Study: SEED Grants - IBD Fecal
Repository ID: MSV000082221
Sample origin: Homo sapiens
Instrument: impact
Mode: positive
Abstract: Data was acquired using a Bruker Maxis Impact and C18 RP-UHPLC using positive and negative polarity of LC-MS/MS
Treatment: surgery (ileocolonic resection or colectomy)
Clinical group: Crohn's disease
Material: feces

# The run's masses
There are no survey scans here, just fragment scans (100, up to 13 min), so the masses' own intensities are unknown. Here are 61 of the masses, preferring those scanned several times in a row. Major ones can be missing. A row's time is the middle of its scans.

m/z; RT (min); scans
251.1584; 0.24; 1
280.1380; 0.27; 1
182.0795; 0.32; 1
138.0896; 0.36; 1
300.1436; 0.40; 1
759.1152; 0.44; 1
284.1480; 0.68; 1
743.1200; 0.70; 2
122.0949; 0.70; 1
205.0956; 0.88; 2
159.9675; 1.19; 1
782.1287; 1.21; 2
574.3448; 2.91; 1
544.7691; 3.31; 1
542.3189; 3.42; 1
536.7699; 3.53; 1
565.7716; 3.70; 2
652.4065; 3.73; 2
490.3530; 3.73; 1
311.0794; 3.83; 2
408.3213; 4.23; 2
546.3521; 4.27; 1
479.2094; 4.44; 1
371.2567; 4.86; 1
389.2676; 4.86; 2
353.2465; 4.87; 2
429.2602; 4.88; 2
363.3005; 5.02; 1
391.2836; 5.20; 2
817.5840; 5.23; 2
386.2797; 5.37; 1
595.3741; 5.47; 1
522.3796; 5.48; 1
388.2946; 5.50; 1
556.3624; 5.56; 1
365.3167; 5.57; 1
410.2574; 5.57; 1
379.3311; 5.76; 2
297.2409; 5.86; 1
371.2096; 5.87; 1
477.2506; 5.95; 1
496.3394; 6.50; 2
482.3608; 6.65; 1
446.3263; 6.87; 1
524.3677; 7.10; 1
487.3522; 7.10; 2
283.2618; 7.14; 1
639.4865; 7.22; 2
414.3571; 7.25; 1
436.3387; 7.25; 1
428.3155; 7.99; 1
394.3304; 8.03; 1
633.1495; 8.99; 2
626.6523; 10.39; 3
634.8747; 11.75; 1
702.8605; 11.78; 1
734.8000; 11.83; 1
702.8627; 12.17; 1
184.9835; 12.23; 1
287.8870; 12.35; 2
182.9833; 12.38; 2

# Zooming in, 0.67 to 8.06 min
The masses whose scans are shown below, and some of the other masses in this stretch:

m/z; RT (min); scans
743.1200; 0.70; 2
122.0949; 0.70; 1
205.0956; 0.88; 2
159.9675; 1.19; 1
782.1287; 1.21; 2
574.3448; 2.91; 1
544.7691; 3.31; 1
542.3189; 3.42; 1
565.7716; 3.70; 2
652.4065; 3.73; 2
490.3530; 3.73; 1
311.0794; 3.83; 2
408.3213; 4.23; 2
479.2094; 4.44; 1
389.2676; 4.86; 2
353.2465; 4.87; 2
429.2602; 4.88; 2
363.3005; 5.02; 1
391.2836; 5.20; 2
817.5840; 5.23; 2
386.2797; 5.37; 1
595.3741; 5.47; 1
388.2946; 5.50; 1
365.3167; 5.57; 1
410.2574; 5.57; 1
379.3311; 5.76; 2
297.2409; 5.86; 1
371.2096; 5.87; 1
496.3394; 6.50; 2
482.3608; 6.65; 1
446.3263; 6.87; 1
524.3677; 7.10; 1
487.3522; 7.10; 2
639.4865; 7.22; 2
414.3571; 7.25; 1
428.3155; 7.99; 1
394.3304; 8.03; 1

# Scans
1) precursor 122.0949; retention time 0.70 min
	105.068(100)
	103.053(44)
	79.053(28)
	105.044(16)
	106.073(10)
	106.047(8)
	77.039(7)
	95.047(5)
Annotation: Composition C8H12N+; not identified further. Possibly formed in the source. (p = 1.00).
Peak formulas, by exact mass: 77.039 C6H5+ (C2H7N lost); 79.053 C6H7+ (C2H5N lost); 105.068 C8H9+ (NH3 lost)

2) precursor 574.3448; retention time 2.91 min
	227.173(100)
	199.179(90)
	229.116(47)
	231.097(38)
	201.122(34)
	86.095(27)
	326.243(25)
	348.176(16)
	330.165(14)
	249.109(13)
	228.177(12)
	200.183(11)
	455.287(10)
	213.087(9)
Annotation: Likely formula C26H47N5O9 ([M+H]+, ion C26H48N5O9+). (p = 0.98). Likely class: Polypeptides.
Peak formulas, by exact mass: 86.095 C5H12N+; 199.179 C11H23N2O+; 201.122 C9H17N2O3+; 227.173 C12H23N2O2+; 229.116 C10H17N2O4+; 231.097 C9H15N2O5+; 326.243 C17H32N3O3+; 330.165 C14H24N3O6+

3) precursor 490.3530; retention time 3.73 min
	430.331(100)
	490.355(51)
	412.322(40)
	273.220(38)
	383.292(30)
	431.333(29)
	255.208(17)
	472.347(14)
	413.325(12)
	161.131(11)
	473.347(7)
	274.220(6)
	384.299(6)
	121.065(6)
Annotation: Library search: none. No confident formula. Mass differences fit C2H4O2 to 430.331. Low-mass fragments fit 161.131 C12H17+.

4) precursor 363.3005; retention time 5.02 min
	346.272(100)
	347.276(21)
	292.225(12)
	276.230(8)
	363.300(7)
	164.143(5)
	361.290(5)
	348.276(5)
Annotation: Level 4: C22H38N2O2 | [M+H]+.
Peak formulas, by exact mass: 164.143 C11H18N+; 276.230 C18H30NO+ (C4H9NO lost); 292.225 C18H30NO2+ (C4H9N lost); 346.272 C22H36NO2+ (NH3 lost); 363.300 C22H39N2O2+ (precursor)

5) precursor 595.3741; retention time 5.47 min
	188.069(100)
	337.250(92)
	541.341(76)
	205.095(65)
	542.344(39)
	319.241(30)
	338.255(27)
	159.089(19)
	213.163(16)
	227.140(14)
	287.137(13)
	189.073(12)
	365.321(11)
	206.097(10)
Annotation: C35H50N2O6, seen as [M+H]+. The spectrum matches Trp-CA, CC(CCC(=O)NC(Cc1c[nH]c2ccccc12)C(=O)O)C1CCC2C3C(O)CC4CC(O)CCC4(C)C3CC(O)C12C (MSI level 2).
Peak formulas, by exact mass: 159.089 C10H11N2+ tryptophan immonium; 188.069 C11H10NO2+; 205.095 C11H13N2O2+; 213.163 C16H21+; 227.140 C16H19O+; 287.137 C16H19N2O3+; 319.241 C24H31+; 337.250 C24H33O+; 541.341 C35H45N2O3+ (3 H2O lost); 542.344 C32H48NO6+ (C3H3N lost)

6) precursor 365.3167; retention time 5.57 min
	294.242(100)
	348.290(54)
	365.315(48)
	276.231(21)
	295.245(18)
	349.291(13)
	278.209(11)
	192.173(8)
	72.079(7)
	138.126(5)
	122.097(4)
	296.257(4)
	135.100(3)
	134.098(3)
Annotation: Composition C22H41N2O2+; not identified further. (p = 1.00).
Peak formulas, by exact mass: 72.079 C4H10N+; 122.097 C8H12N+; 138.126 C9H16N+; 192.173 C13H22N+; 276.231 C18H30NO+ (C4H11NO lost); 278.209 C17H28NO2+ (C5H13N lost); 294.242 C18H32NO2+ (C4H9N lost); 365.315 C22H41N2O2+ (precursor)

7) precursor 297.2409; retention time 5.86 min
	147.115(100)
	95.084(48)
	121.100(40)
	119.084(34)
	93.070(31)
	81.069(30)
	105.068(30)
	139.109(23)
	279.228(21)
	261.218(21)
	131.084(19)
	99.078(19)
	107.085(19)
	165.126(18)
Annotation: Likely formula C18H32O3 ([M+H]+, ion C18H33O3+). (p = 0.80).
Peak formulas, by exact mass: 81.069 C6H9+; 93.070 C7H9+; 95.084 C7H11+; 105.068 C8H9+; 107.085 C8H11+; 119.084 C9H11+; 121.100 C9H13+; 131.084 C10H11+; 147.115 C11H15+; 165.126 C11H17O+; 261.218 C18H29O+ (2 H2O lost); 279.228 C18H31O2+ (H2O lost)

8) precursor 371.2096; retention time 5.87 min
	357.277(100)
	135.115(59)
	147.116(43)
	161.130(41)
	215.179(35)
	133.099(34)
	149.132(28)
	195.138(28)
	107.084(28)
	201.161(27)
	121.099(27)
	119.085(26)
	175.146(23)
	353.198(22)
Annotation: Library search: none. No confident formula. Mass differences fit H2O to 353.198. Low-mass fragments fit 149.132 C11H17+, 147.116 C11H15+, 119.085 C9H11+, 107.084 C8H11+.

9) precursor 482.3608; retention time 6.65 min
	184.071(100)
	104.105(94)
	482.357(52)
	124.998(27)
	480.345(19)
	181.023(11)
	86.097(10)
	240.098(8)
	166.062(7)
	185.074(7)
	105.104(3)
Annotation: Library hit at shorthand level: LPC O-16:0 | C24H52NO6P | [M+H]+. Compound class: ether lysophosphatidylcholine.
Peak formulas, by exact mass: 86.097 C5H12N+; 104.105 C5H14NO+; 124.998 C2H6O4P+; 166.062 C5H13NO3P+; 184.071 C5H15NO4P+; 482.357 C24H53NO6P+ (precursor)

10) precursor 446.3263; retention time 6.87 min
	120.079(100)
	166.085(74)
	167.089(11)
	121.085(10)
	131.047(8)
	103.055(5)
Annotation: Composition C27H44NO4+; not identified further. (p = 0.98). Likely class: Carboxylic acids and derivatives.
Peak formulas, by exact mass: 103.055 C8H7+; 120.079 C8H10N+; 131.047 C9H7O+; 166.085 C9H12NO2+

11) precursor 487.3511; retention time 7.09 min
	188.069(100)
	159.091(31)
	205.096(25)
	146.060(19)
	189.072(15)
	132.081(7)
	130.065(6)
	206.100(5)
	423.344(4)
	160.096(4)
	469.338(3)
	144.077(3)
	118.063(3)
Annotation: Likely formula C29H46N2O4 ([M+H]+, ion C29H47N2O4+). (p = 1.00). Likely class: Carboxylic acids and derivatives.
Peak formulas, by exact mass: 130.065 C9H8N+; 146.060 C9H8NO+; 159.091 C10H11N2+; 188.069 C11H10NO2+; 205.096 C11H13N2O2+
Structure candidates for C29H46N2O4 [M+H]+, most likely first: CCCCCCC(O)CCCCCCCCCCC(=O)NC(Cc1c[nH]c2ccccc12)C(=O)O (in silico) (9%); CCCCCCCCCC(O)CCCCCCCC(=O)NC(Cc1c[nH]c2ccccc12)C(=O)O (in silico) (6%); CCCCCCCC(O)CCCCCCCCCC(=O)NC(Cc1c[nH]c2ccccc12)C(=O)O (in silico) (5%); something else (80%)

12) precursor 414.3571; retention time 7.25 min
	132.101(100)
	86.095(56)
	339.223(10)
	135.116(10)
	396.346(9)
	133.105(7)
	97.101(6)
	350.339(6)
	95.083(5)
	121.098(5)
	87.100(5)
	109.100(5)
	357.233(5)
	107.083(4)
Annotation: Composition C24H48NO4+; not identified further. (p = 1.00). Likely class: Carboxylic acids and derivatives.
Peak formulas, by exact mass: 86.095 C5H12N+; 97.101 C7H13+; 109.100 C8H13+; 132.101 C6H14NO2+; 135.116 C10H15+; 350.339 C23H44NO+ (CH2O2 + H2O lost); 396.346 C24H46NO3+ (H2O lost)

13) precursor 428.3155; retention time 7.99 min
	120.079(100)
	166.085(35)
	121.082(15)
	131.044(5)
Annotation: Tentatively the lipid FA 18:2 amide of phenylalanine (C27H41NO3, [M+H]+). (p = 0.67).
Peak formulas, by exact mass: 120.079 C8H10N+; 166.085 C9H12NO2+

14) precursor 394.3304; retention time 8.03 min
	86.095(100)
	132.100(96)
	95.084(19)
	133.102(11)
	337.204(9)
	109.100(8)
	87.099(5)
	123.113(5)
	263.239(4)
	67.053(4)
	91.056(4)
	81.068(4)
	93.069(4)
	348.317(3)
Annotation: Tentatively the lipid FA 18:2 amide of leucine (C24H43NO3, [M+H]+). (p = 0.64).
Peak formulas, by exact mass: 86.095 C5H12N+; 95.084 C7H11+; 109.100 C8H13+; 132.100 C6H14NO2+

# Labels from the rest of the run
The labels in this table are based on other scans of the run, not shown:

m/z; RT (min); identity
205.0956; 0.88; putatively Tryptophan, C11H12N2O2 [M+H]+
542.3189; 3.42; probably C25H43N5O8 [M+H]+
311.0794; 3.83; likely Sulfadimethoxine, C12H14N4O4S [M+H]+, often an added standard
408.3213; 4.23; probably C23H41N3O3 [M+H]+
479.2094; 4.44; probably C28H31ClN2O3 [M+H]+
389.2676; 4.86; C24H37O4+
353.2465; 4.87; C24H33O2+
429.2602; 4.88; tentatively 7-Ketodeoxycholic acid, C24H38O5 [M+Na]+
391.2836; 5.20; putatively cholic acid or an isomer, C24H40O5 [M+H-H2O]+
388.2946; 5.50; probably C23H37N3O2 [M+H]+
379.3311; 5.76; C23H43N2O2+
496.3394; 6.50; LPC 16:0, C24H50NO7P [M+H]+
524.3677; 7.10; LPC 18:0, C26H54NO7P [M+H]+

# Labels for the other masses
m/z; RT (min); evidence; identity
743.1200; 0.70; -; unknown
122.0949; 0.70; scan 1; C8H12N+
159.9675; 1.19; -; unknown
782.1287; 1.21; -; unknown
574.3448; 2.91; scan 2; probably C26H47N5O9 [M+H]+
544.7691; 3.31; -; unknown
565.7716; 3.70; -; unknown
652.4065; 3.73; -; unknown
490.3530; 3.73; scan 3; unknown
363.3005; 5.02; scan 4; probably C22H38N2O2 [M+H]+
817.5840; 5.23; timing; probably [2M+H]+ of the molecule that gives 391.2836 (putatively cholic acid or an isomer)
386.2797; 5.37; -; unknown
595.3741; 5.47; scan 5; putatively Trp-CA, C35H50N2O6 [M+H]+
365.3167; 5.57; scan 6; C22H41N2O2+
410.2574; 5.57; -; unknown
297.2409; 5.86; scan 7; probably C18H32O3 [M+H]+
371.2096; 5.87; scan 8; unknown
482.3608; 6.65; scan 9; putatively LPC O-16:0, C24H52NO6P [M+H]+
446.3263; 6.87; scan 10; C27H44NO4+
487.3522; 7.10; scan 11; probably C29H46N2O4 [M+H]+
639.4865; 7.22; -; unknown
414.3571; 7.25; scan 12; C24H48NO4+
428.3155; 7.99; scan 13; tentatively FA 18:2 amide of phenylalanine, C27H41NO3 [M+H]+
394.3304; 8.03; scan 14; tentatively FA 18:2 amide of leucine, C24H43NO3 [M+H]+

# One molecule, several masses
- At 5.20 min, 2 masses probably come from one molecule, putatively cholic acid or an isomer (C24H40O5): 391.2836 [M+H-H2O]+ and 817.5840 [2M+H]+.